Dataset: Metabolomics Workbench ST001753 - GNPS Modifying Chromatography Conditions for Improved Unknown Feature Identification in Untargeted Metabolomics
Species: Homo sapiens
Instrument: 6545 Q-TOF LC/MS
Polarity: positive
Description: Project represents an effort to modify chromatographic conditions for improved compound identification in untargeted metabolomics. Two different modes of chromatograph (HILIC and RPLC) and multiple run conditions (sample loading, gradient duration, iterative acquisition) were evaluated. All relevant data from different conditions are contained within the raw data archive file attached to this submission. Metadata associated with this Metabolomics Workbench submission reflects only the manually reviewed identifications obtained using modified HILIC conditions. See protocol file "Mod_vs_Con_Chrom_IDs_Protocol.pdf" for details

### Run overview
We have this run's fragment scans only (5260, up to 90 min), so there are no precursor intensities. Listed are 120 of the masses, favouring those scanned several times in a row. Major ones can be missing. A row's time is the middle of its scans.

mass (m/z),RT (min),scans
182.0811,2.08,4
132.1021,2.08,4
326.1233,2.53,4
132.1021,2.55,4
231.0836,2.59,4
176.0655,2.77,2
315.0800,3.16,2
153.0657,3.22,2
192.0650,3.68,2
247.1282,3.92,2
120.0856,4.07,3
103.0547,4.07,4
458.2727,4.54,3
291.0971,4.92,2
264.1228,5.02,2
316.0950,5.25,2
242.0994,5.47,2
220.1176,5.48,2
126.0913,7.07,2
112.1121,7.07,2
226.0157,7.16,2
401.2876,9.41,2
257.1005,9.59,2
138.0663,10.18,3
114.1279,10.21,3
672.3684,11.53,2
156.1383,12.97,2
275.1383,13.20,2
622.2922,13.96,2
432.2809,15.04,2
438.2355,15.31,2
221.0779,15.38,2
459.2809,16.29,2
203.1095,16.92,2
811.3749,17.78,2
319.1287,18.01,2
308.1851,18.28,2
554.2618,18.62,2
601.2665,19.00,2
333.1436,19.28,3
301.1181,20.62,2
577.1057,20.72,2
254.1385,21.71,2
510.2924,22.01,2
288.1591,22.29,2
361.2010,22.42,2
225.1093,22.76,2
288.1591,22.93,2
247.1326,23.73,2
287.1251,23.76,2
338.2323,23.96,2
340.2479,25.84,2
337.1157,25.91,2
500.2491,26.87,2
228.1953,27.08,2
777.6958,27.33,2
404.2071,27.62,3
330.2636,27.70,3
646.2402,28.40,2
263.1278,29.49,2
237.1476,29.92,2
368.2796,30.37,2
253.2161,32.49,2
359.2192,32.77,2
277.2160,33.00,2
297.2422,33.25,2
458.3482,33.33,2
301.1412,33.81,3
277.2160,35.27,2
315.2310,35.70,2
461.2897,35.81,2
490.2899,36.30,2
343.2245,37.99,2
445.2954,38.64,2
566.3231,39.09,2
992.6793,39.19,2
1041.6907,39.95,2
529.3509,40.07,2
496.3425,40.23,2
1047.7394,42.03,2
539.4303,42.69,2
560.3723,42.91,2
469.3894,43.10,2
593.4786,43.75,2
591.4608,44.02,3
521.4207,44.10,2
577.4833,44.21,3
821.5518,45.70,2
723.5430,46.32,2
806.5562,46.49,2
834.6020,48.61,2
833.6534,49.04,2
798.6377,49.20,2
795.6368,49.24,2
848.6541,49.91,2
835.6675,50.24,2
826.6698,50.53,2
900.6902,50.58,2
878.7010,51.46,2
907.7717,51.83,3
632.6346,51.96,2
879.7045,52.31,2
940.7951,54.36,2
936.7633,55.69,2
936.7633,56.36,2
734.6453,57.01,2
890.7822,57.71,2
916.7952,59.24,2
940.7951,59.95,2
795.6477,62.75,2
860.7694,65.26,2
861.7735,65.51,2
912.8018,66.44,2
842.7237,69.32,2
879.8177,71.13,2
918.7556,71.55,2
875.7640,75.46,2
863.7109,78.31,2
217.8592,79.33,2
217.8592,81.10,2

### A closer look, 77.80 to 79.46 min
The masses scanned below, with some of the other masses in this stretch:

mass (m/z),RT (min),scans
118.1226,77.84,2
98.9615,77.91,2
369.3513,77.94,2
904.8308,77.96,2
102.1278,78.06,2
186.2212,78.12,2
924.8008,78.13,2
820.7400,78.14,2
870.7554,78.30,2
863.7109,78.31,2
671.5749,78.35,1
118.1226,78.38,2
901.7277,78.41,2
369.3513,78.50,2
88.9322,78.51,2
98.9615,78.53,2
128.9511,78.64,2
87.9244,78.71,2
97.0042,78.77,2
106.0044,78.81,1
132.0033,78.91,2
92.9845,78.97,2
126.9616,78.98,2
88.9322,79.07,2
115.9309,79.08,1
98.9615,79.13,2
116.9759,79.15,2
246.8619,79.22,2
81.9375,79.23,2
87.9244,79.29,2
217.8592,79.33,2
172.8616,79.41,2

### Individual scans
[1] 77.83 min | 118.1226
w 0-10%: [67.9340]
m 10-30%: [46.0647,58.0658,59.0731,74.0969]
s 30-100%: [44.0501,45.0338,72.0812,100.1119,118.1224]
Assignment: C6H15NO, seen as [M+H]+. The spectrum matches N,N-Diethylethanolamine, CCN(CC)CCO (MSI level 2).
Fragment ions: 44.0501 C2H6N+ (C4H10O lost) | 45.0338 C2H5O+ (C4H11N lost) | 46.0647 C2H8N+ (C4H8O lost) | 58.0658 C3H8N+ (C3H8O lost) | 72.0812 C4H10N+ (C2H6O lost) | 74.0969 C4H12N+ (C2H4O lost) | 100.1119 C6H14N+ (H2O lost) | 118.1224 C6H16NO+ (precursor)

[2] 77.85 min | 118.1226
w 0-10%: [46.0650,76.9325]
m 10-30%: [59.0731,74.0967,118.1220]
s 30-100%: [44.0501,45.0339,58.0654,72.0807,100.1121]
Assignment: C6H15NO, seen as [M+H]+. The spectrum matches N,N-Diethylethanolamine, CCN(CC)CCO (MSI level 2).
Fragment ions: 44.0501 C2H6N+ (C4H10O lost) | 45.0339 C2H5O+ (C4H11N lost) | 46.0650 C2H8N+ (C4H8O lost) | 58.0654 C3H8N+ (C3H8O lost) | 72.0807 C4H10N+ (C2H6O lost) | 74.0967 C4H12N+ (C2H4O lost) | 100.1121 C6H14N+ (H2O lost) | 118.1220 C6H16NO+ (precursor)

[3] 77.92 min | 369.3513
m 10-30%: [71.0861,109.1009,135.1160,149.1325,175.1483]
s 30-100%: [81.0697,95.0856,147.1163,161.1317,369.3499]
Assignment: Composition C27H45+; not identified further. Confidence 1.00. Likely class: Steroids and steroid derivatives.
Fragment ions: 71.0861 C5H11+ | 81.0697 C6H9+ | 95.0856 C7H11+ | 109.1009 C8H13+ | 135.1160 C10H15+ | 147.1163 C11H15+ | 149.1325 C11H17+ | 161.1317 C12H17+ | 175.1483 C13H19+ | 369.3499 C27H45+ (precursor)

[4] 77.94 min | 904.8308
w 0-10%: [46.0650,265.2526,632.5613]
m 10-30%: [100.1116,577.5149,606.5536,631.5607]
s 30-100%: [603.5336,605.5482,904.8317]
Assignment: Composition C57H110NO6+; not identified further. Confidence 1.00.
Fragment ions: 265.2526 C18H33O+ | 577.5149 C37H69O4+ | 603.5336 C39H71O4+ | 605.5482 C39H73O4+ | 904.8317 C57H110NO6+ (precursor)

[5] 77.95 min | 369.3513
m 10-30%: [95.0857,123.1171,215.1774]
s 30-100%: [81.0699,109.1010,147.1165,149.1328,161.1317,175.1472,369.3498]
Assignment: Composition C27H45+; not identified further. Confidence 1.00.
Fragment ions: 81.0699 C6H9+ | 95.0857 C7H11+ | 109.1010 C8H13+ | 123.1171 C9H15+ | 147.1165 C11H15+ | 149.1328 C11H17+ | 161.1317 C12H17+ | 175.1472 C13H19+ | 369.3498 C27H45+ (precursor)

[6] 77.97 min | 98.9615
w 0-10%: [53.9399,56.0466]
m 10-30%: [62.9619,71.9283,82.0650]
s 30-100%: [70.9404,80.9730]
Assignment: Reads as inorganic or metal-containing ion. Confidence 0.80.

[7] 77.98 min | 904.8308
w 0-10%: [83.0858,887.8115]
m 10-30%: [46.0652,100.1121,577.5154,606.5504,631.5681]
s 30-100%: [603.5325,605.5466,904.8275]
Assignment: Composition C57H110NO6+; not identified further. Confidence 1.00.
Fragment ions: 83.0858 C6H11+ | 577.5154 C37H69O4+ | 603.5325 C39H71O4+ | 605.5466 C39H73O4+ | 904.8275 C57H110NO6+ (precursor)

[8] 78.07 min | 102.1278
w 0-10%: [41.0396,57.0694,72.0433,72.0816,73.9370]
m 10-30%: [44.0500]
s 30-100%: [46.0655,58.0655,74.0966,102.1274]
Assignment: [M+H]+ of C6H15N; a weak lead is Triethylamine, CCN(CC)CC or something close to it. Confidence 0.50.
Fragment ions: 44.0500 C2H6N+ (C4H10 lost) | 46.0655 C2H8N+ (C4H8 lost) | 57.0694 C4H9+ (C2H7N lost) | 58.0655 C3H8N+ (C3H8 lost) | 72.0816 C4H10N+ (C2H6 lost) | 74.0966 C4H12N+ (C2H4 lost) | 102.1274 C6H16N+ (precursor)
Possible structures for C6H15N [M+H]+ (probability): Triethylamine, CCN(CC)CC: 0.48 | something else: 0.52

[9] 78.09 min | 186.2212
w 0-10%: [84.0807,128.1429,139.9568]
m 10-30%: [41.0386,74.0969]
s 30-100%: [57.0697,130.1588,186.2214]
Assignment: Composition C12H28N+; not identified further. Confidence 1.00.
Fragment ions: 41.0386 C3H5+ | 57.0697 C4H9+ | 74.0969 C4H12N+ | 128.1429 C8H18N+ (C4H10 lost) | 130.1588 C8H20N+ (C4H8 lost) | 186.2214 C12H28N+ (precursor)

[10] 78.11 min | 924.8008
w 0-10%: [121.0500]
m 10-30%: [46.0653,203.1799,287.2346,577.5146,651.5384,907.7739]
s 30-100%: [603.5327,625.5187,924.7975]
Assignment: Composition C59H106NO6+; not identified further. Confidence 1.00.
Fragment ions: 121.0500 C4H9O4+ | 203.1799 C15H23+ | 603.5327 C39H71O4+ | 625.5187 C41H69O4+ | 907.7739 C59H103O6+ (NH3 lost) | 924.7975 C59H106NO6+ (precursor)

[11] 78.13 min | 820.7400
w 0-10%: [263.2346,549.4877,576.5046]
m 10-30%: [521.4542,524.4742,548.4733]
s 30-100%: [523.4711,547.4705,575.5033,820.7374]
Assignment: Level 3: TG 48:2 | C51H94O6 | [M+NH4]+.
Fragment ions: 521.4542 C33H61O4+ | 523.4711 C33H63O4+ | 547.4705 C35H63O4+ | 549.4877 C35H65O4+ | 575.5033 C37H67O4+ | 820.7374 C51H98NO6+ (precursor)

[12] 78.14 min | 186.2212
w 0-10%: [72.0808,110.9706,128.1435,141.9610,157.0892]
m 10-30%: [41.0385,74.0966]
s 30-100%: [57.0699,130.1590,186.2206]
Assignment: Composition C12H28N+; not identified further. Confidence 1.00.
Fragment ions: 41.0385 C3H5+ | 57.0699 C4H9+ | 72.0808 C4H10N+ | 74.0966 C4H12N+ | 128.1435 C8H18N+ (C4H10 lost) | 130.1590 C8H20N+ (C4H8 lost) | 186.2206 C12H28N+ (precursor)

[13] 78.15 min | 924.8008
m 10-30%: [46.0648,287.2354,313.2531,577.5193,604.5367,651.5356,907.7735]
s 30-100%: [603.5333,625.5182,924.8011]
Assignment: Composition C59H106NO6+; not identified further. Confidence 1.00.
Fragment ions: 287.2354 C20H31O+ | 313.2531 C22H33O+ | 577.5193 C37H69O4+ | 603.5333 C39H71O4+ | 625.5182 C41H69O4+ | 651.5356 C43H71O4+ | 907.7735 C59H103O6+ (NH3 lost) | 924.8011 C59H106NO6+ (precursor)

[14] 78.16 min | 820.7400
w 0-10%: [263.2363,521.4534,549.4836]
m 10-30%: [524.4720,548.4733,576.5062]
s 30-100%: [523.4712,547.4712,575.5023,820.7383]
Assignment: [M+NH4]+ of TG 48:2, C51H94O6 (rule-based lipid annotation).
Fragment ions: 263.2363 C18H31O+ | 521.4534 C33H61O4+ | 523.4712 C33H63O4+ | 547.4712 C35H63O4+ | 575.5023 C37H67O4+ | 820.7383 C51H98NO6+ (precursor)

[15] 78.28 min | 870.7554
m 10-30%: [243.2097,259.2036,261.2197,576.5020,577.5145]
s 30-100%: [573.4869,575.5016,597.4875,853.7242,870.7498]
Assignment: Lipid: TG 52:5 (C55H96O6, [M+NH4]+).
Fragment ions: 243.2097 C18H27+ | 261.2197 C18H29O+ | 573.4869 C37H65O4+ | 575.5016 C37H67O4+ | 597.4875 C39H65O4+ | 853.7242 C55H97O6+ (NH3 lost) | 870.7498 C55H100NO6+ (precursor)

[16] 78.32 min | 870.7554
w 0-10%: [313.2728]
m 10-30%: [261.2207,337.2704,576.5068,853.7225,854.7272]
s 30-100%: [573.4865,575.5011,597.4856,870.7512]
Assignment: triacylglycerol; TG 52:5; C55H96O6; [M+NH4]+.
Fragment ions: 261.2207 C18H29O+ | 313.2728 C19H37O3+ | 573.4865 C37H65O4+ | 575.5011 C37H67O4+ | 597.4856 C39H65O4+ | 853.7225 C55H97O6+ (NH3 lost) | 870.7512 C55H100NO6+ (precursor)

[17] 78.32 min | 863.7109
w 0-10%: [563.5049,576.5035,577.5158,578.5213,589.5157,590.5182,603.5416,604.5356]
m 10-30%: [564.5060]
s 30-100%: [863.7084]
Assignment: Tentative composition C54H96NaO6+.
Fragment ions: 563.5049 C36H67O4+ | 863.7084 C54H96NaO6+ (precursor)

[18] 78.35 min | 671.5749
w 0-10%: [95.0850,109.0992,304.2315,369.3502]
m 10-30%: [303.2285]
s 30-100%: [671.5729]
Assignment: Ion C45H76NaO2+, likely [M+Na]+ of C45H76O2; structure open. Confidence 0.95. Likely class: Steroids and steroid derivatives.
Fragment ions: 95.0850 C7H11+ | 303.2285 C18H32NaO2+ | 671.5729 C45H76NaO2+ (precursor)

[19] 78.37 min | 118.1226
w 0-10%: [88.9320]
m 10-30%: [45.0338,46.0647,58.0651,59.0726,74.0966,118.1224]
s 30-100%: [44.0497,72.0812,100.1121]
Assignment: C6H15NO, seen as [M+H]+. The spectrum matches N,N-Diethylethanolamine, CCN(CC)CCO (MSI level 2).
Fragment ions: 44.0497 C2H6N+ (C4H10O lost) | 45.0338 C2H5O+ (C4H11N lost) | 46.0647 C2H8N+ (C4H8O lost) | 58.0651 C3H8N+ (C3H8O lost) | 72.0812 C4H10N+ (C2H6O lost) | 74.0966 C4H12N+ (C2H4O lost) | 100.1121 C6H14N+ (H2O lost) | 118.1224 C6H16NO+ (precursor)

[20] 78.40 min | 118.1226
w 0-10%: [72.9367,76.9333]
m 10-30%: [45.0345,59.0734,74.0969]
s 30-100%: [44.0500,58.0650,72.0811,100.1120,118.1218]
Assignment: C6H15NO, seen as [M+H]+. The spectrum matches N,N-Diethylethanolamine, CCN(CC)CCO (MSI level 2).
Fragment ions: 44.0500 C2H6N+ (C4H10O lost) | 58.0650 C3H8N+ (C3H8O lost) | 72.0811 C4H10N+ (C2H6O lost) | 74.0969 C4H12N+ (C2H4O lost) | 100.1120 C6H14N+ (H2O lost) | 118.1218 C6H16NO+ (precursor)

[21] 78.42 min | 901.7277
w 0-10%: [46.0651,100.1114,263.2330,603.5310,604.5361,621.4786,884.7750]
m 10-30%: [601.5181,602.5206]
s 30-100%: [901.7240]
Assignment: Tentative composition C57H98NaO6+.
Fragment ions: 263.2330 C16H32NaO+ | 901.7240 C57H98NaO6+ (precursor)

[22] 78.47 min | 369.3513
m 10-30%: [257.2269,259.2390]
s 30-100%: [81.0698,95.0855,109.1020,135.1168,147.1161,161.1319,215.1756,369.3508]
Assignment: Composition C27H45+; not identified further. Confidence 1.00.
Fragment ions: 81.0698 C6H9+ | 95.0855 C7H11+ | 135.1168 C10H15+ | 147.1161 C11H15+ | 161.1319 C12H17+ | 257.2269 C19H29+ | 369.3508 C27H45+ (precursor)

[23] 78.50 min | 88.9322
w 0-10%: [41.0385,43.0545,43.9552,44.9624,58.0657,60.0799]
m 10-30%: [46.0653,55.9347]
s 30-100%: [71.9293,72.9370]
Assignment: Reads as inorganic or metal-containing ion. Confidence 0.80.

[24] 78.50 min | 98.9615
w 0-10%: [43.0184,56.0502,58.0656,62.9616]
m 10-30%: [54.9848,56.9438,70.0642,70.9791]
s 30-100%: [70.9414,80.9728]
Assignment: Reads as inorganic or metal-containing ion. Confidence 0.80.

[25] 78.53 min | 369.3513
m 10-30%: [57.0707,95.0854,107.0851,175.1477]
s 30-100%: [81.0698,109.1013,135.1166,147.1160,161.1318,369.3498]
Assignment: Composition C27H45+; not identified further. Confidence 1.00. Likely class: Steroids and steroid derivatives.
Fragment ions: 57.0707 C4H9+ | 81.0698 C6H9+ | 95.0854 C7H11+ | 107.0851 C8H11+ | 109.1013 C8H13+ | 135.1166 C10H15+ | 147.1160 C11H15+ | 161.1318 C12H17+ | 175.1477 C13H19+ | 369.3498 C27H45+ (precursor)

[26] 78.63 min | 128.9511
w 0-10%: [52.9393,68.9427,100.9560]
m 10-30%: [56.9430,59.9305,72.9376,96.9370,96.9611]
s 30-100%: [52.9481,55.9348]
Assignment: Reads as inorganic or metal-containing ion. Confidence 0.80.

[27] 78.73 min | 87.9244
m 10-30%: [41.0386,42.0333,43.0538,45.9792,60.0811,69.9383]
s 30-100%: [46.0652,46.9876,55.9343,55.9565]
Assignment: Not annotated.

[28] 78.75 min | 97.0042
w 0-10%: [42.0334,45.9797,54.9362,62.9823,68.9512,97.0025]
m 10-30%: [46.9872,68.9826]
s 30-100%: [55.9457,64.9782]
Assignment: Reads as inorganic or metal-containing ion. Confidence 0.80.

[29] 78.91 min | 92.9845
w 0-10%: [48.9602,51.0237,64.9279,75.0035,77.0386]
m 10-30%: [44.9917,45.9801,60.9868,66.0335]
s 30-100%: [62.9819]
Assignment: Reads as inorganic or metal-containing ion. Confidence 0.80.

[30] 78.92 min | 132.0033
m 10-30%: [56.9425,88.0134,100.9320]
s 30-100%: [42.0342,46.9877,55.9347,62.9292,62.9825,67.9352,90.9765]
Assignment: Reads as inorganic or metal-containing ion. Confidence 0.80.

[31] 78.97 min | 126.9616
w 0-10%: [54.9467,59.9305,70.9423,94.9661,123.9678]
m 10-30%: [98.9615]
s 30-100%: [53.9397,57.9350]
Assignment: Reads as inorganic or metal-containing ion. Confidence 0.80.

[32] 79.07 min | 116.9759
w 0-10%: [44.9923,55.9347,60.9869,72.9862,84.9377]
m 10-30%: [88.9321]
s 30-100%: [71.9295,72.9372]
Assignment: Reads as inorganic or metal-containing ion. Confidence 0.80.

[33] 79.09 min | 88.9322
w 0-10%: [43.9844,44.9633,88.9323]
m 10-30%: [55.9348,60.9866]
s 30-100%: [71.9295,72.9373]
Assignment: Reads as inorganic or metal-containing ion. Confidence 0.80.

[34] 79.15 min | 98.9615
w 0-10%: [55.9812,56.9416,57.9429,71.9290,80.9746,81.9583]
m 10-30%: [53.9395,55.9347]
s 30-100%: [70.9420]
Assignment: Reads as inorganic or metal-containing ion. Confidence 0.80.

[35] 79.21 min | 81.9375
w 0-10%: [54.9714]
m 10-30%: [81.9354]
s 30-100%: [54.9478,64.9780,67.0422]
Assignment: Reads as inorganic or metal-containing ion. Confidence 0.65.

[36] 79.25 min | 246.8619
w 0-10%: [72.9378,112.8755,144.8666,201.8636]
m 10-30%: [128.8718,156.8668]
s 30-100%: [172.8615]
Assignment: Reads as inorganic or metal-containing ion. Confidence 0.80.

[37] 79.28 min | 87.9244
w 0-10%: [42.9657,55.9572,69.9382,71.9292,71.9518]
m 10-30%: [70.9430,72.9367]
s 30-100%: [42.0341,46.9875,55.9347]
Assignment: Reads as inorganic or metal-containing ion. Confidence 0.80.

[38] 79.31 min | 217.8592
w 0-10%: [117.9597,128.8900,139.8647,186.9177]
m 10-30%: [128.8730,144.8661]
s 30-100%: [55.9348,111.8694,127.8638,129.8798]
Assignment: Reads as inorganic or metal-containing ion. Confidence 0.80.

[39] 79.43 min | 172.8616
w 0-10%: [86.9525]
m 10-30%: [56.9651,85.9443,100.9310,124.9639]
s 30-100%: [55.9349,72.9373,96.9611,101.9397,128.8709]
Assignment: Reads as inorganic or metal-containing ion. Confidence 0.80.

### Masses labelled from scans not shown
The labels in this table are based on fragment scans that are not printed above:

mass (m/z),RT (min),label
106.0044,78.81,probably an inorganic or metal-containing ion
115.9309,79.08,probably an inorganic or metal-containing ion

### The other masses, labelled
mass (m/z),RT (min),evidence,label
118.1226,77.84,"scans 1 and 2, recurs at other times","putatively N,N-Diethylethanolamine, C6H15NO [M+H]+, usually a lab contaminant (perhaps background, or a peak's tail)"
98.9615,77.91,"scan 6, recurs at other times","probably an inorganic or metal-containing ion (perhaps background, or a peak's tail)"
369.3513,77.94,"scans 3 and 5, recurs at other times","C27H45+ (perhaps background, or a peak's tail)"
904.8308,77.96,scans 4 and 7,C57H110NO6+
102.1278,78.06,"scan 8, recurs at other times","tentatively Triethylamine or an isomer, C6H15N [M+H]+, usually a lab contaminant (perhaps background, or a peak's tail)"
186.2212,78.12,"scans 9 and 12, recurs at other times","C12H28N+ (perhaps background, or a peak's tail)"
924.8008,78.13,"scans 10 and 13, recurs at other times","C59H106NO6+ (perhaps background, or a peak's tail)"
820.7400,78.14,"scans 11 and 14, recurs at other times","TG 48:2, C51H94O6 [M+NH4]+ (perhaps background, or a peak's tail)"
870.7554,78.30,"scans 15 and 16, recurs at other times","TG 52:5, C55H96O6 [M+NH4]+ (perhaps background, or a peak's tail)"
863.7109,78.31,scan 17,tentatively C54H96NaO6+
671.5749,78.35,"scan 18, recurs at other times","probably C45H76O2 [M+Na]+ (perhaps background, or a peak's tail)"
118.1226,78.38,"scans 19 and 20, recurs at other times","putatively N,N-Diethylethanolamine, C6H15NO [M+H]+, usually a lab contaminant (perhaps background, or a peak's tail)"
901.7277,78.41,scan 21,tentatively C57H98NaO6+
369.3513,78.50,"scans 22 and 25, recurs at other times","C27H45+ (perhaps background, or a peak's tail)"
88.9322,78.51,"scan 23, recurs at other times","probably an inorganic or metal-containing ion (perhaps background, or a peak's tail)"
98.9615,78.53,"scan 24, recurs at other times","probably an inorganic or metal-containing ion (perhaps background, or a peak's tail)"
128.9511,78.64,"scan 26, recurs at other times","probably an inorganic or metal-containing ion (perhaps background, or a peak's tail)"
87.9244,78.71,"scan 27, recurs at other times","unlabelled (perhaps background, or a peak's tail)"
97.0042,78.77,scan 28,probably an inorganic or metal-containing ion
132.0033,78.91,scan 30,probably an inorganic or metal-containing ion
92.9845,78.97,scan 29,probably an inorganic or metal-containing ion
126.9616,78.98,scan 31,probably an inorganic or metal-containing ion
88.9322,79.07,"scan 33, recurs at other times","probably an inorganic or metal-containing ion (perhaps background, or a peak's tail)"
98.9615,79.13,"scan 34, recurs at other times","probably an inorganic or metal-containing ion (perhaps background, or a peak's tail)"
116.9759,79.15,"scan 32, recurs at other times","probably an inorganic or metal-containing ion (perhaps background, or a peak's tail)"
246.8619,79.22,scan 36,probably an inorganic or metal-containing ion
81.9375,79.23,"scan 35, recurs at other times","probably an inorganic or metal-containing ion (perhaps background, or a peak's tail)"
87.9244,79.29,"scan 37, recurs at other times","probably an inorganic or metal-containing ion (perhaps background, or a peak's tail)"
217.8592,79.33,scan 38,probably an inorganic or metal-containing ion
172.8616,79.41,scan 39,probably an inorganic or metal-containing ion